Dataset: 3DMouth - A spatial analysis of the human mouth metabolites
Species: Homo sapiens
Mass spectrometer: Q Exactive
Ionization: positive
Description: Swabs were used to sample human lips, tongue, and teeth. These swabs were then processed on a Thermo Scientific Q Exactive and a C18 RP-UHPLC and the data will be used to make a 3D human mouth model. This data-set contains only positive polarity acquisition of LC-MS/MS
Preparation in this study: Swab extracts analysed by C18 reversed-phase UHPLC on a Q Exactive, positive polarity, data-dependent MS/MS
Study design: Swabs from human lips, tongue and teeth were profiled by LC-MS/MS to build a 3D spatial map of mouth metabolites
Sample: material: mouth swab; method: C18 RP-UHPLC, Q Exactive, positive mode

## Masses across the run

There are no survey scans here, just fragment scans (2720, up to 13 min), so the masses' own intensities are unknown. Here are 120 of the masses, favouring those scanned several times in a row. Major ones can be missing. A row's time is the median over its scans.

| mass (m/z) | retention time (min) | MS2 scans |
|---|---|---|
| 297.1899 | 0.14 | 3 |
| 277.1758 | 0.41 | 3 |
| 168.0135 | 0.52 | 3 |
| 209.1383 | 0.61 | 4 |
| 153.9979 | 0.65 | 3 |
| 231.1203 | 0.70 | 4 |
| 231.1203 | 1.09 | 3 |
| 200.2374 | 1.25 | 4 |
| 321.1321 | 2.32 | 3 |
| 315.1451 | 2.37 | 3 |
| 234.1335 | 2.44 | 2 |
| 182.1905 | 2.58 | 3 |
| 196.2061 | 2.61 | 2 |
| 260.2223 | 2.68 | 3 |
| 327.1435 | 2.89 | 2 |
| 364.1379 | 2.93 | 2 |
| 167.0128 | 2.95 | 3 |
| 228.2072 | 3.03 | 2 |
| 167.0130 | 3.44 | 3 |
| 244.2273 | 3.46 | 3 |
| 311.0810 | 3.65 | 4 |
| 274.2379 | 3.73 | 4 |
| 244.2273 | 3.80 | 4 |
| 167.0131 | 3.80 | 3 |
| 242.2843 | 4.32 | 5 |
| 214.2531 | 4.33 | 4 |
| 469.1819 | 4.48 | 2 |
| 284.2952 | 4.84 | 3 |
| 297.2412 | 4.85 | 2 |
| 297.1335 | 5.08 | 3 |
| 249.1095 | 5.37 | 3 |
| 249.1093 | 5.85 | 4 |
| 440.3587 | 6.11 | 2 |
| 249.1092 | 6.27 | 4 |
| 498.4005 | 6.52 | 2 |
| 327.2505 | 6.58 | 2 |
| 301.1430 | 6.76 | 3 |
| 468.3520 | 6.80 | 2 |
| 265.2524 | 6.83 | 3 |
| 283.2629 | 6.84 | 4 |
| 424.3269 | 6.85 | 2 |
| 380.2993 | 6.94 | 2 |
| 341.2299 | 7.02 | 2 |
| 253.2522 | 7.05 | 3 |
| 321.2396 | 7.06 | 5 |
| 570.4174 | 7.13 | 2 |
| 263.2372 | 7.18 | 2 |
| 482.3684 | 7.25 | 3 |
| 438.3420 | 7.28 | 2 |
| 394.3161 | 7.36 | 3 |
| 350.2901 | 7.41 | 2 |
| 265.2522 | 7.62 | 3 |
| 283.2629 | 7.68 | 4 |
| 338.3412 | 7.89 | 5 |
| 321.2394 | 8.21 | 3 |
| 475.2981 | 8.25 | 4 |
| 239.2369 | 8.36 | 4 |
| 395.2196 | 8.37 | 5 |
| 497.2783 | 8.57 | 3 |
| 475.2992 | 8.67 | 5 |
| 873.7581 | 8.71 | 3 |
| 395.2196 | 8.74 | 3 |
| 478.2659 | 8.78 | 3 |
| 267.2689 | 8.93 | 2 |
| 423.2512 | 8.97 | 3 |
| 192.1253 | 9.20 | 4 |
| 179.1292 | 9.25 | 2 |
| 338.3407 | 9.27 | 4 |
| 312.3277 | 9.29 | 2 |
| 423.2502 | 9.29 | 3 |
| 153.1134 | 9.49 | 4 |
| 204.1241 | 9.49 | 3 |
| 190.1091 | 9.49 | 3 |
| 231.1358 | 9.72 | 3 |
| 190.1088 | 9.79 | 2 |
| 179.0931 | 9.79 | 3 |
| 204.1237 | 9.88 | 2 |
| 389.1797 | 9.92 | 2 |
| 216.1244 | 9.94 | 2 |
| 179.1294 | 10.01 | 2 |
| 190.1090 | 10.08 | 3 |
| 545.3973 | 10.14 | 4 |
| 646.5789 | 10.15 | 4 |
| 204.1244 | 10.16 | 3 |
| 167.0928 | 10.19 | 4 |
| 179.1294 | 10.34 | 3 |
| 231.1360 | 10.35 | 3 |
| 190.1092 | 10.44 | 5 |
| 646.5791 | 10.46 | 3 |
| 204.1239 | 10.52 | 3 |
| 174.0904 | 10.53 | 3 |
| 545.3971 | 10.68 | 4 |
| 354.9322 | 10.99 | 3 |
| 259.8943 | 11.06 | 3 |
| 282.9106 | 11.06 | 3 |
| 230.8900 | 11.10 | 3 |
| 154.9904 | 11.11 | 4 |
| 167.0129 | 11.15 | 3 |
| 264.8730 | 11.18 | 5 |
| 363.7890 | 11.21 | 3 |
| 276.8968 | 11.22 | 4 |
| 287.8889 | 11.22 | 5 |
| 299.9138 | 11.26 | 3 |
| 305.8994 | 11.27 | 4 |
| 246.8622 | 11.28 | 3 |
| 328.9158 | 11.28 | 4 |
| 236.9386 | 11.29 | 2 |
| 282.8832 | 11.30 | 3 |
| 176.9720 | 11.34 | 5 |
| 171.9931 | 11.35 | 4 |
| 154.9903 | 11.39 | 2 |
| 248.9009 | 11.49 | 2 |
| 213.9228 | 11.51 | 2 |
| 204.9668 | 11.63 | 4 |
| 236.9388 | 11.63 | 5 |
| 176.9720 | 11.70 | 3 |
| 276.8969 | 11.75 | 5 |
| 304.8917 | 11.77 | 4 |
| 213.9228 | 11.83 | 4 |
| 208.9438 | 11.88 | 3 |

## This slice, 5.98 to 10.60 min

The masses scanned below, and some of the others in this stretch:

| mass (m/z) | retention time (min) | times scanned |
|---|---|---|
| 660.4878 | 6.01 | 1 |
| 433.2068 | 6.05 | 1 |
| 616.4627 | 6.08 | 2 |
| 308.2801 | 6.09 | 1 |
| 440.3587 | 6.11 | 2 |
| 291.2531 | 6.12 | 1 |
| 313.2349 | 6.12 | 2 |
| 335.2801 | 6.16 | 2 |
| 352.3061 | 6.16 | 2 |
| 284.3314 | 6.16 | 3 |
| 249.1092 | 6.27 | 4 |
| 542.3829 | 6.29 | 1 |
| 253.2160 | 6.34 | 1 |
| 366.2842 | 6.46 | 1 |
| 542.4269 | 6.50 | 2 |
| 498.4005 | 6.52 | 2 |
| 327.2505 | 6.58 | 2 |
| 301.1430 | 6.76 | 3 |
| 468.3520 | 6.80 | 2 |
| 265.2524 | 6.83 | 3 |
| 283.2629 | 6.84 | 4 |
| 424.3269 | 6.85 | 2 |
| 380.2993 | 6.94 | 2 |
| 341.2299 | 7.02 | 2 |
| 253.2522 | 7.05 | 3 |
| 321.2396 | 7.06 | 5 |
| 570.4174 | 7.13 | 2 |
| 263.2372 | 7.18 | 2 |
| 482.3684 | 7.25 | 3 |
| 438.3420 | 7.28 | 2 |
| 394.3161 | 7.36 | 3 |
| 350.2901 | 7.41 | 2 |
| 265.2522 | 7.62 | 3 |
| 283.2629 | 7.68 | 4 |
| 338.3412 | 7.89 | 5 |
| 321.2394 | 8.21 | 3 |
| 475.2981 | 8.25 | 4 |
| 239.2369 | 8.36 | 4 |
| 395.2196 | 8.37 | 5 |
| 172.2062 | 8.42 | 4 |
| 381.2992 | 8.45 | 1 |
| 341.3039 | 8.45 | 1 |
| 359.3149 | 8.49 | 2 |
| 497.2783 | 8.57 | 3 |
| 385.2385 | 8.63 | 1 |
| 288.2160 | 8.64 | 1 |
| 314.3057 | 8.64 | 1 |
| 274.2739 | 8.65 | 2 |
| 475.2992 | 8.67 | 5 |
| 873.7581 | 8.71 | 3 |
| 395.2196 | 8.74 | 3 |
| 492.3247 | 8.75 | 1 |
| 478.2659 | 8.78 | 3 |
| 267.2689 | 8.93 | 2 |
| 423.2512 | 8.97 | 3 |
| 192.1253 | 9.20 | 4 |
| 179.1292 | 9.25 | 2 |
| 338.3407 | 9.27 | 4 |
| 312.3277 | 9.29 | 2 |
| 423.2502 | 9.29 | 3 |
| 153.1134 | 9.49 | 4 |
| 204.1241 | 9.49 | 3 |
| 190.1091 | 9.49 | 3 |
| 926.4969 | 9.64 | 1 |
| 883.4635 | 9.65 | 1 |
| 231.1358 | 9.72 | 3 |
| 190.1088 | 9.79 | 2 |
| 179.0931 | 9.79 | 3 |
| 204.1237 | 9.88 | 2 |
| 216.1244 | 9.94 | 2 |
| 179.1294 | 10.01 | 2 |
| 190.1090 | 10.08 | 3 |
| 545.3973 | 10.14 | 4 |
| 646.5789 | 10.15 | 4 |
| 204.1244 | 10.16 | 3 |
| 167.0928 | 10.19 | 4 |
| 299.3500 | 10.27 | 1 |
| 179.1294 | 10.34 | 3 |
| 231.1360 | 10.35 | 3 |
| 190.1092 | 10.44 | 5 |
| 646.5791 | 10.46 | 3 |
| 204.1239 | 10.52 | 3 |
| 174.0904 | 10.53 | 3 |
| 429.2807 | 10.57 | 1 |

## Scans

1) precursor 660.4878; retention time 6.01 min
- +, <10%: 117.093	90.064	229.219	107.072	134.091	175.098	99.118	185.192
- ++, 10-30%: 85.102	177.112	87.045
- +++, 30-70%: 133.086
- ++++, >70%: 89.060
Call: Ion C32H70NO12+, likely [M+NH4]+ of C32H66O12; structure open. Confidence 0.96. Class: Organooxygen compounds.
Chance of each structure for C32H66O12 [M+NH4]+: CCCCCCCCCCOCCOCCOCCOCCOCCOCCOCCOCCOCCOCCOCCO: 0.47; none of these: 0.53
Annotated peaks: 85.102 C6H13+; 87.045 C4H7O2+; 89.060 C4H9O2+; 117.093 C6H13O2+; 133.086 C6H13O3+; 177.112 C8H17O4+

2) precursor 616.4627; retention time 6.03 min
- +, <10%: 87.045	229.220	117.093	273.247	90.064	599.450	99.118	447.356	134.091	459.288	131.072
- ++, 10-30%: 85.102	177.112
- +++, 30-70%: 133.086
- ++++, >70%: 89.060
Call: Level 3: related to the [M+NH4]+ ion of Polidocanol, CCCCCCCCCCCCOCCOCCOCCOCCOCCOCCOCCOCCOCCO, with +O (+15.9949 Da). Ion C30H66NO11+, neutral C30H62O11. Likely change: an extra oxygen (hydroxylated or oxidized form). Treat the relationship as a lead only.
Annotated peaks: 85.102 C6H13+; 87.045 C4H7O2+; 89.060 C4H9O2+; 99.118 C7H15+; 117.093 C6H13O2+; 131.072 C6H11O3+; 133.086 C6H13O3+; 177.112 C8H17O4+

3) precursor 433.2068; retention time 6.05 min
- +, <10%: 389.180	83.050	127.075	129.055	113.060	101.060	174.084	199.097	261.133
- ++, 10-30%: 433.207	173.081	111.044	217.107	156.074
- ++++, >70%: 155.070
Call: [M+H]+ of C20H32O10; best candidate, uncertain: 1,4,7,14,17,20-hexaoxacyclohexacosane-8,13,21,26-tetrone, O=C1CCCCC(=O)OCCOCCOC(=O)CCCCC(=O)OCCOCCO1. Confidence 0.67. Class: Carboxylic acids and derivatives.
Chance of each structure for C20H32O10 [M+H]+: 1,4,7,14,17,20-hexaoxacyclohexacosane-8,13,21,26-tetrone, O=C1CCCCC(=O)OCCOCCOC(=O)CCCCC(=O)OCCOCCO1: 0.67; none of these: 0.33
Annotated peaks: 83.050 C5H7O+; 111.044 C6H7O2+; 127.075 C7H11O2+; 129.055 C6H9O3+; 155.070 C8H11O3+; 173.081 C8H13O4+; 217.107 C10H17O5+; 389.180 C18H29O9+ loss of C2H4O; 433.207 C20H33O10+ precursor

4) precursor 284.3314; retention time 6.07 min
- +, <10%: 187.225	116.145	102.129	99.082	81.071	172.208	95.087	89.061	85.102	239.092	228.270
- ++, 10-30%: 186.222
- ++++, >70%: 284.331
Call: Ion formula probably C19H42N+. Confidence 0.77.
Annotated peaks: 102.129 C6H16N+; 116.145 C7H18N+; 186.222 C12H28N+ loss of C7H14; 284.331 C19H42N+ precursor

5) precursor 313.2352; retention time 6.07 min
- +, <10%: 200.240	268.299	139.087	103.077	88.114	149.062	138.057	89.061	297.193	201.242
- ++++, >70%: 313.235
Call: Ion formula C16H34NaO4+; adduct and structure open. Another ion of the same compound would help confirm this.

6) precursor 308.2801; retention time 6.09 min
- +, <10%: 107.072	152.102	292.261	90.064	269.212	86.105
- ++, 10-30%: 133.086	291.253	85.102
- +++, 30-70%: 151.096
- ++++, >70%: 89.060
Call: [M+NH4]+ of C16H34O4; a weak lead is 2-[2-(2-decoxyethoxy)ethoxy]ethanol, CCCCCCCCCCOCCOCCOCCO or something close to it. Confidence 0.56. Class: Organooxygen compounds.
Annotated peaks: 85.102 C6H13+; 107.072 C4H11O3+; 151.096 C6H15O4+; 291.253 C16H35O4+ loss of NH3

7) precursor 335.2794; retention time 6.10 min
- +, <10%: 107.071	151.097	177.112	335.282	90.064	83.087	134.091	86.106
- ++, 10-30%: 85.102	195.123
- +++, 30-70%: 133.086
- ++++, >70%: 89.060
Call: Ion C18H39O5+, likely [M+H]+ of C18H38O5; structure open. Confidence 0.98. Class: Organooxygen compounds.
Annotated peaks: 85.102 C6H13+; 107.071 C4H11O3+; 151.097 C6H15O4+; 195.123 C8H19O5+; 335.282 C18H39O5+ precursor

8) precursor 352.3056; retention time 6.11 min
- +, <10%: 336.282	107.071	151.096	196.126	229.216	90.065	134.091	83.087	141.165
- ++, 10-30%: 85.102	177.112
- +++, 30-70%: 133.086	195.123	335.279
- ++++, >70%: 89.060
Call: Comes out with scan 7, and together they fit one molecule, C18H38O5, as [M+H]+ there and [M+NH4]+ here. So this ion is probably C18H42NO5+.
Chance of each structure for C18H38O5 [M+NH4]+: 2-[2-[2-(2-decoxyethoxy)ethoxy]ethoxy]ethanol, CCCCCCCCCCOCCOCCOCCOCCO: 0.37; 2-[2-[2-[2-(8-methylnonoxy)ethoxy]ethoxy]ethoxy]ethanol, CC(C)CCCCCCCOCCOCCOCCOCCO: 0.05; none of these: 0.58
Annotated peaks: 85.102 C6H13+; 107.071 C4H11O3+; 151.096 C6H15O4+; 195.123 C8H19O5+; 335.279 C18H39O5+ loss of NH3

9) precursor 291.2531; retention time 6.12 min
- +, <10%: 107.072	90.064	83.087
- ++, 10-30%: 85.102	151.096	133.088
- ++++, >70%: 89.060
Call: Comes out with scan 6, and the two masses fit one molecule, C16H34O4, as [M+NH4]+ there and [M+H]+ here. So this ion is probably C16H35O4+.
Annotated peaks: 85.102 C6H13+; 107.072 C4H11O3+; 151.096 C6H15O4+

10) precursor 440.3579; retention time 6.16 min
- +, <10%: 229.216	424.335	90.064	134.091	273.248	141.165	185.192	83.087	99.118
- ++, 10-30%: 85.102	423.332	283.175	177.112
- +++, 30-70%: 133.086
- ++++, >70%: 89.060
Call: Ion C22H50NO7+, likely [M+NH4]+ of C22H46O7; structure open. Confidence 1.00. Class: Organooxygen compounds.
Chance of each structure for C22H46O7 [M+NH4]+: CCCCCCCCCCOCCOCCOCCOCCOCCOCCO: 0.45; CC(C)CCCCCCCOCCOCCOCCOCCOCCOCCO: 0.06; none of these: 0.49
Annotated peaks: 85.102 C6H13+; 89.060 C4H9O2+; 133.086 C6H13O3+; 177.112 C8H17O4+; 229.216 C14H29O2+; 283.175 C12H27O7+; 423.332 C22H47O7+ loss of NH3

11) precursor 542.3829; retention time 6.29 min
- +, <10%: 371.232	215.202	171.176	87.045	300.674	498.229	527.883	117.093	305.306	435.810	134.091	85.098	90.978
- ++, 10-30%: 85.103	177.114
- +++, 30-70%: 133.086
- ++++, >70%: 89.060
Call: Small ions: 117.093 C6H13O2+, 89.060 C4H9O2+, 87.045 C4H7O2+, 85.103 C6H13+. Commonly read as 89.060 (polyethylene glycol unit), though other structures fit. Formula candidates: C28H52N3O7+, score 0.11. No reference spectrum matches.

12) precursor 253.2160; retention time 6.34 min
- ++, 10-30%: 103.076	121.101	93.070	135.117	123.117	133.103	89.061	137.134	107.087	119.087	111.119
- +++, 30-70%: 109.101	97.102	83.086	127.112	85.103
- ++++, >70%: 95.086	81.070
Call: Ion formula C16H29O2+; adduct and structure open. Confidence 1.00. Class: Fatty Acyls.
Annotated peaks: 81.070 C6H9+; 83.086 C6H11+; 85.103 C6H13+; 93.070 C7H9+; 95.086 C7H11+; 97.102 C7H13+; 103.076 C5H11O2+; 107.087 C8H11+; 109.101 C8H13+; 111.119 C8H15+; 119.087 C9H11+; 121.101 C9H13+; 123.117 C9H15+; 127.112 C8H15O+; 133.103 C10H13+; 135.117 C10H15+; 137.134 C10H17+

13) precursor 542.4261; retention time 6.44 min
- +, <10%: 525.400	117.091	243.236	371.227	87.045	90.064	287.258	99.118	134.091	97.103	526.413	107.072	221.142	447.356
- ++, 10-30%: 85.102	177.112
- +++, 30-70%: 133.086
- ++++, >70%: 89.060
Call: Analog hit: Polidocanol | CCCCCCCCCCCCOCCOCCOCCOCCOCCOCCOCCOCCOCCO | [M+NH4]+ | delta -58.0419 | -C3H6O. Likely C27H56O9, observed as [M+NH4]+. The scaffold is a hypothesis.
Annotated peaks: 85.102 C6H13+; 87.045 C4H7O2+; 89.060 C4H9O2+; 97.103 C7H13+; 99.118 C7H15+; 107.072 C4H11O3+; 117.091 C6H13O2+; 133.086 C6H13O3+; 177.112 C8H17O4+; 371.227 C16H35O9+; 525.400 C27H57O9+ loss of NH3

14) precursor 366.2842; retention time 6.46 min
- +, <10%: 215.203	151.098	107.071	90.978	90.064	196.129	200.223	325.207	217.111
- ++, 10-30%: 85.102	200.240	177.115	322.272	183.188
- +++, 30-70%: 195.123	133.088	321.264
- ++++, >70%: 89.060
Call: Ion C18H40NO6+, likely [M+NH4]+ of C18H36O6; structure open. Confidence 0.97. Class: Carboxylic acids and derivatives.
Annotated peaks: 85.102 C6H13+; 89.060 C4H9O2+; 107.071 C4H11O3+; 133.088 C6H13O3+; 151.098 C6H15O4+; 195.123 C8H19O5+; 215.203 C13H27O2+; 321.264 C17H37O5+ loss of CH3NO

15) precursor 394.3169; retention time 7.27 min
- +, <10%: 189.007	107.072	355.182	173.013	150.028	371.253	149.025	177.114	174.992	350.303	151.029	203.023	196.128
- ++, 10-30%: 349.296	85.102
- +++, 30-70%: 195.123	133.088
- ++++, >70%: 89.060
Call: Ion formula probably C20H44NO6+. Another ion of the same compound would help confirm this. Confidence 0.58.
Annotated peaks: 85.102 C6H13+; 89.060 C4H9O2+; 107.072 C4H11O3+; 133.088 C6H13O3+; 177.114 C8H17O4+; 195.123 C8H19O5+; 349.296 C19H41O5+ loss of CH3NO

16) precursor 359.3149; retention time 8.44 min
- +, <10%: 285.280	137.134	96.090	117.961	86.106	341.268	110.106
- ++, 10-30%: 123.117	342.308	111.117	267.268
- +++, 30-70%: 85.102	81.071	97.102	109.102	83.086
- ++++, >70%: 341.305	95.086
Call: Tentative: MG 18:0 (C21H42O4, [M+H]+). The spectrum gives chain length, not branching or attachment site. Belongs to monoacylglycerol.
Annotated peaks: 81.071 C6H9+; 83.086 C6H11+; 85.102 C6H13+; 95.086 C7H11+; 97.102 C7H13+; 109.102 C8H13+; 111.117 C8H15+; 123.117 C9H15+; 137.134 C10H17+; 267.268 C18H35O+ loss of C3H8O3; 285.280 C18H37O2+ loss of C3H6O2; 341.305 C21H41O3+ loss of H2O

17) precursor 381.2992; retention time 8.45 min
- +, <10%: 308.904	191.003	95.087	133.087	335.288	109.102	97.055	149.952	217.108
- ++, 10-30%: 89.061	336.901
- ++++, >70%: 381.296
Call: Comes out with scan 16, and together they fit one molecule, C21H42O4, as [M+H]+ there and [M+Na]+ here. The ion is then C21H42NaO4+.

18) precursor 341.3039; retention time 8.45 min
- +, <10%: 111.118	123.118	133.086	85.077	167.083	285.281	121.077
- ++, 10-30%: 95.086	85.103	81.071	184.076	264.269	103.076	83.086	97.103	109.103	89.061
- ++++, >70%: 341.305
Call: Appears at about the same time as scan 16, and together they fit one molecule, C21H42O4, as [M+H]+ there and [M+H-H2O]+ here. From this scan alone: Small ions: 123.118 C9H15+, 111.118 C8H15+, 109.103 C8H13+, 97.103 C7H13+, 95.086 C7H11+, 89.061 C4H9O2+, 85.103 C6H13+, 85.077 C4H9N2+, 83.086 C6H11+, 81.071 C6H9+. Commonly read as 89.061 (polyethylene glycol unit), though other structures fit. No confident formula. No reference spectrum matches.

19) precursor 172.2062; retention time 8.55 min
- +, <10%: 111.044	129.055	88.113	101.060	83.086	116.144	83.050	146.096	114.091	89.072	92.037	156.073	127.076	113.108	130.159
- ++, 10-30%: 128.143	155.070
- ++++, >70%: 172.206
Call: Ion C11H26N+, likely [M+H]+ of C11H25N; structure open. Confidence 0.78. Class: Organonitrogen compounds. A better scan would help confirm this.
Annotated peaks: 83.086 C6H11+; 88.113 C5H14N+ loss of C6H12; 116.144 C7H18N+ loss of C4H8; 128.143 C8H18N+ loss of C3H8; 172.206 C11H26N+ precursor

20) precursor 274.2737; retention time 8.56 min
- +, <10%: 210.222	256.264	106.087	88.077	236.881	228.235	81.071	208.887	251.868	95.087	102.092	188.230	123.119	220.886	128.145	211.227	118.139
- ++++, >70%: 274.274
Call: Ion formula probably C16H36NO2+. A better scan would help confirm this. Confidence 0.85.
Annotated peaks: 81.071 C6H9+; 95.087 C7H11+; 123.119 C9H15+; 210.222 C14H28N+; 228.235 C14H30NO+ loss of C2H6O; 256.264 C16H34NO+ loss of H2O; 274.274 C16H36NO2+ precursor

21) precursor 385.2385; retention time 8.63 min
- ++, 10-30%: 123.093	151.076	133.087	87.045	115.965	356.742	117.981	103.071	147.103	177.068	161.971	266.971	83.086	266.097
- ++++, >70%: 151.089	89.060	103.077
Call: Ion C22H34NaO4+, likely [M+Na]+ of C22H34O4; structure open. A better scan would help confirm this. Confidence 0.76.
Chance of each structure for C22H34O4 [M+Na]+: Diheptyl phthalate, CCCCCCCOC(=O)c1ccccc1C(=O)OCCCCCCC: 0.09; diheptyl benzene-1,4-dicarboxylate, CCCCCCCOC(=O)c1ccc(C(=O)OCCCCCCC)cc1: 0.06; Diisoheptyl phthalate, CC(C)CCCCOC(=O)c1ccccc1C(=O)OCCCCC(C)C: 0.04; none of these: 0.81
Annotated peaks: 83.086 C6H11+; 87.045 C4H7O2+; 103.077 C5H11O2+; 147.103 C7H15O3+; 151.076 C9H11O2+

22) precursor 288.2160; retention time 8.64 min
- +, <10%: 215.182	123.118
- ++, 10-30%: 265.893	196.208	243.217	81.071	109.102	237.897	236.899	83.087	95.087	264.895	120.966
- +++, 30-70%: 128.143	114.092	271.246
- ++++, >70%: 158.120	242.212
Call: Losses from the precursor: CH2O2 to 242.212. Formula candidates: C15H30NO4+, score 0.63. The first would be C15H29NO4 as [M+H]+. Under C15H30NO4+: fragments: 242.212 C14H28NO2+, 196.208 C13H26N+, 158.120 C8H16NO2+, 128.143 C8H18N+, 123.118 C9H15+, 114.092 C6H12NO+, 109.102 C8H13+, 95.087 C7H11+, 83.087 C6H11+, 81.071 C6H9+. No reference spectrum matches.

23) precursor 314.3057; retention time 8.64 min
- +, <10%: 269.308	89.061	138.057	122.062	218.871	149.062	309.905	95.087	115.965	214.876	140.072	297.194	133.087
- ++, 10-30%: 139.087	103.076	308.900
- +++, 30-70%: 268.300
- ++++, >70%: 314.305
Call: Ion formula probably C19H40NO2+. The call may need more than this one scan. Confidence 0.59.
Chance of each structure for C19H39NO2 [M+H]+: CCCCCCCCCCCCCNC(C(=O)O)C(C)CC: 0.10; none of these: 0.90
Annotated peaks: 95.087 C7H11+; 103.076 C5H11O2+; 268.300 C18H38N+ loss of CH2O2; 314.305 C19H40NO2+ precursor

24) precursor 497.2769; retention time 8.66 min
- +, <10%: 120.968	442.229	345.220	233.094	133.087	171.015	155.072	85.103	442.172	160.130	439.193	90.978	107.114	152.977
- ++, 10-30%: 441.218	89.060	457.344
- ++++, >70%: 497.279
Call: Ion formula C28H43NaO4P+; adduct and structure open. Another ion of the same compound would help confirm this.

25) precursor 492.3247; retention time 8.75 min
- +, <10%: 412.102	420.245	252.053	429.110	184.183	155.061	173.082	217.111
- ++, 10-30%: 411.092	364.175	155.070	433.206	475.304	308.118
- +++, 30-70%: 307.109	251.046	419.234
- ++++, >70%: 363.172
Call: [M+NH4]+ of C28H43O4P; best candidate, uncertain: bis(2,4-ditert-butylphenyl) hydrogen phosphate, CC(C)(C)c1ccc(OP(=O)(O)Oc2ccc(C(C)(C)C)cc2C(C)(C)C)c(C(C)(C)C)c1. Confidence 0.62. Class: Organic phosphoric acids and derivatives.
Chance of each structure for C28H43O4P [M+NH4]+: bis(2,4-ditert-butylphenyl) hydrogen phosphate, CC(C)(C)c1ccc(OP(=O)(O)Oc2ccc(C(C)(C)C)cc2C(C)(C)C)c(C(C)(C)C)c1: 0.62; bis(2,6-ditert-butylphenyl) hydrogen phosphate, CC(C)(C)c1cccc(C(C)(C)C)c1OP(=O)(O)Oc1c(C(C)(C)C)cccc1C(C)(C)C: 0.04; bis(3,5-ditert-butylphenyl) hydrogen phosphate, CC(C)(C)c1cc(OP(=O)(O)Oc2cc(C(C)(C)C)cc(C(C)(C)C)c2)cc(C(C)(C)C)c1: 0.03; none of these: 0.31
Annotated peaks: 251.046 C12H12O4P+; 307.109 C16H20O4P+; 363.172 C20H28O4P+; 419.234 C24H36O4P+ loss of C4H11N

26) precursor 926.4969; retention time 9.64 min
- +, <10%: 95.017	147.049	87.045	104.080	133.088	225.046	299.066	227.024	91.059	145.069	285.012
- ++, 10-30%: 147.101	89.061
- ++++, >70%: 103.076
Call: Small ions: 89.061 C4H9O2+, 87.045 C4H7O2+. No confident formula. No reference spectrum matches.

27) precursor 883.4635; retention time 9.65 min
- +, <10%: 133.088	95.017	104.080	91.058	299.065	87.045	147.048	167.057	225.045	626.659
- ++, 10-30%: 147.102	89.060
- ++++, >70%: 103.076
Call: Small ions: 89.060 C4H9O2+, 87.045 C4H7O2+. No confident formula. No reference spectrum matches.

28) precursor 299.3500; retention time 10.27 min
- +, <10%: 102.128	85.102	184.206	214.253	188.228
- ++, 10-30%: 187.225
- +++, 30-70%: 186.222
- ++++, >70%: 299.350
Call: Ion formula probably C20H44N+. The selected precursor is its M+1 isotope peak. Confidence 0.54.

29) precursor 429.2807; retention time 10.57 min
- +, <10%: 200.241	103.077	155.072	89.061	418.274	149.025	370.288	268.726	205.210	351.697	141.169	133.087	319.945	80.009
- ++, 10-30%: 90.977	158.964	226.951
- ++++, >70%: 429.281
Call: Small ions: 103.077 C5H11O2+, 89.061 C4H9O2+. No confident formula. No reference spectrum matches.

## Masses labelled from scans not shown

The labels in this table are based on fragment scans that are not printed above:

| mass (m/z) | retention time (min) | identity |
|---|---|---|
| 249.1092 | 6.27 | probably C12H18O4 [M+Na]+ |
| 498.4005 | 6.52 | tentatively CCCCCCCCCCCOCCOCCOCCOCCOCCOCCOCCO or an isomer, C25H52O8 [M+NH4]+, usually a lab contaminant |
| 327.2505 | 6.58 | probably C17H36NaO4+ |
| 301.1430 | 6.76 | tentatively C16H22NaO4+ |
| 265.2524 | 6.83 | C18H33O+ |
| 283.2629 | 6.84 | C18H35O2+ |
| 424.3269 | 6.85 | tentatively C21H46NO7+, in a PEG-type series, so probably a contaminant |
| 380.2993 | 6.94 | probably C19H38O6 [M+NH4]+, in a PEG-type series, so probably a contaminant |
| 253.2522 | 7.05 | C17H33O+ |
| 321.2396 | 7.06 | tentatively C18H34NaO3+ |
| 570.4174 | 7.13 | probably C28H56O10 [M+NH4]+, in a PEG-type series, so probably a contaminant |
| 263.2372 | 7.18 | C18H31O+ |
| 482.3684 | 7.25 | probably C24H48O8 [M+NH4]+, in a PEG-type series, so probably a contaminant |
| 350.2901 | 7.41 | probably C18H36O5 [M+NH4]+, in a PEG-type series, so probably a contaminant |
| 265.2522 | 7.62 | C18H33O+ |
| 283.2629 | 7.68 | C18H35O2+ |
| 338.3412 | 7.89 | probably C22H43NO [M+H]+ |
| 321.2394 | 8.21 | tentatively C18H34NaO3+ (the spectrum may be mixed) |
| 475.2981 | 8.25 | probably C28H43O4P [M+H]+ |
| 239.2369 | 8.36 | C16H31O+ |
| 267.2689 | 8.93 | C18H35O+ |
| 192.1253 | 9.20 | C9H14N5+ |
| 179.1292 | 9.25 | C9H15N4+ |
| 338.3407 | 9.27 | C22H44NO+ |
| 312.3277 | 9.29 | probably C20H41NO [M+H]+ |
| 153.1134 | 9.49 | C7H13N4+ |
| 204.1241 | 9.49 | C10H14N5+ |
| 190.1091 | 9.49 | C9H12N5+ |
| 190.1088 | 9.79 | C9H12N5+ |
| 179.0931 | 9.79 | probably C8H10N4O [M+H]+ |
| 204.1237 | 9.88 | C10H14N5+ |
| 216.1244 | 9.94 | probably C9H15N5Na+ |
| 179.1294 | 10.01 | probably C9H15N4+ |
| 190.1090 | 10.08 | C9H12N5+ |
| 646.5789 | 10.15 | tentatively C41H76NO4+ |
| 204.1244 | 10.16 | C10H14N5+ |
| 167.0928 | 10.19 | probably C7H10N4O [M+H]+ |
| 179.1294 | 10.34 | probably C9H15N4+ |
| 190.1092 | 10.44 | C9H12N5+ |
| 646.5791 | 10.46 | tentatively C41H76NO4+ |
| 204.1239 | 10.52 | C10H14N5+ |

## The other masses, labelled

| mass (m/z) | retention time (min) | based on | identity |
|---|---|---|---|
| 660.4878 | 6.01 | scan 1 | probably C32H66O12 [M+NH4]+, in a PEG-type series, so probably a contaminant |
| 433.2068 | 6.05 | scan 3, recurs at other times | tentatively 1,4,7,14,17,20-hexaoxacyclohexacosane-8,13,21,26-tetrone, C20H32O10 [M+H]+, usually a lab contaminant (perhaps background, or a peak's tail) |
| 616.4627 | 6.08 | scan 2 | probably C30H62O11 [M+NH4]+, in a PEG-type series, so probably a contaminant |
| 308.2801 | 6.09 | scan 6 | tentatively 2-[2-(2-decoxyethoxy)ethoxy]ethanol or an isomer, C16H34O4 [M+NH4]+, usually a lab contaminant |
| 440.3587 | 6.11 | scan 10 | probably C22H46O7 [M+NH4]+, in a PEG-type series, so probably a contaminant |
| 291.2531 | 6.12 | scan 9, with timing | probably [M+H]+ of the molecule that gives 308.2801 (tentatively 2-[2-(2-decoxyethoxy)ethoxy]ethanol or an isomer), usually a lab contaminant |
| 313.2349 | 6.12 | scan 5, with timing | probably [M+Na]+ of the molecule that gives 308.2801 (tentatively 2-[2-(2-decoxyethoxy)ethoxy]ethanol or an isomer), usually a lab contaminant |
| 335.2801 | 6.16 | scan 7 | probably C18H38O5 [M+H]+ |
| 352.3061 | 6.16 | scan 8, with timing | probably [M+NH4]+ of the molecule that gives 335.2801 (C18H38O5) |
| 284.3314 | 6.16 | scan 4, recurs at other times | tentatively C19H42N+ (perhaps background, or a peak's tail) |
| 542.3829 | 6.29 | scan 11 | no label |
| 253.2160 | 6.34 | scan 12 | C16H29O2+ |
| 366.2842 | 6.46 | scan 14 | probably C18H36O6 [M+NH4]+ |
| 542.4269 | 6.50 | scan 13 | probably C27H56O9 [M+NH4]+, in a PEG-type series, so probably a contaminant |
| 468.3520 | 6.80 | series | probably a PEG-type polymer or detergent, in a series with steps of C2H4O |
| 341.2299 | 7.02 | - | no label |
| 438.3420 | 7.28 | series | probably a PEG-type polymer or detergent, in a series with steps of C2H4O |
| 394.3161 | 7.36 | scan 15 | tentatively C20H44NO6+, in a PEG-type series, so probably a contaminant |
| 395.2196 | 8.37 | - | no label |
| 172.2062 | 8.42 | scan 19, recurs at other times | probably C11H25N [M+H]+ (perhaps background, or a peak's tail) |
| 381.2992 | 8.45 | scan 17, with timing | probably [M+Na]+ of the molecule that gives 359.3149 (tentatively MG 18:0 or an isomer) |
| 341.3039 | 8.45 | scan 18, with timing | probably [M+H-H2O]+ of the molecule that gives 359.3149 (tentatively MG 18:0 or an isomer) |
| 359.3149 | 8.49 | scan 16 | tentatively MG 18:0 or an isomer, C21H42O4 [M+H]+ |
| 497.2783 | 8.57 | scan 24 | probably C28H43NaO4P+ |
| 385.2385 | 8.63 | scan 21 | probably C22H34O4 [M+Na]+ |
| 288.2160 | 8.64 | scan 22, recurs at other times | no label (perhaps background, or a peak's tail) |
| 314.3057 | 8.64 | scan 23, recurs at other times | tentatively C19H40NO2+ (perhaps background, or a peak's tail) |
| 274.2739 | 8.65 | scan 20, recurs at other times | tentatively C16H36NO2+ (perhaps background, or a peak's tail) |
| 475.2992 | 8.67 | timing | probably [M+H]+ of the molecule that gives 492.3247 (C28H43O4P), usually a lab contaminant |
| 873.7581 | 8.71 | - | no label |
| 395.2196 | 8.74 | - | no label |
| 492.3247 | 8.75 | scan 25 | tentatively bis(2,4-ditert-butylphenyl) hydrogen phosphate, C28H43O4P [M+NH4]+, usually a lab contaminant |
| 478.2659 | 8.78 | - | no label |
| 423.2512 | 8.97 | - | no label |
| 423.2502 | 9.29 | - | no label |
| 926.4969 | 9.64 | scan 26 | no label |
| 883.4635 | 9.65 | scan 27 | no label |
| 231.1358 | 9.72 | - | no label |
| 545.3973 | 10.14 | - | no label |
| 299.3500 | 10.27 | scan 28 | perhaps an isotope peak of C20H44N+ |
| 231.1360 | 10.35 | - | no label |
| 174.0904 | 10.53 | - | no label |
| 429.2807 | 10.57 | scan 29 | no label |

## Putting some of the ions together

- At 6.09 min, 3 masses probably come from one molecule, tentatively 2-[2-(2-decoxyethoxy)ethoxy]ethanol or an isomer (C16H34O4), usually a lab contaminant: 308.2801 [M+NH4]+, 291.2531 [M+H]+ and 313.2349 [M+Na]+.
- At 6.16 min, 2 masses probably come from one molecule, C18H38O5: 335.2801 [M+H]+ and 352.3061 [M+NH4]+.
- At 8.49 min, 3 masses probably come from one molecule, tentatively MG 18:0 or an isomer (C21H42O4): 359.3149 [M+H]+, 381.2992 [M+Na]+ and 341.3039 [M+H-H2O]+.
- At 8.75 min, 2 masses probably come from one molecule, tentatively bis(2,4-ditert-butylphenyl) hydrogen phosphate (C28H43O4P), usually a lab contaminant: 492.3247 [M+NH4]+ and 475.2992 [M+H]+.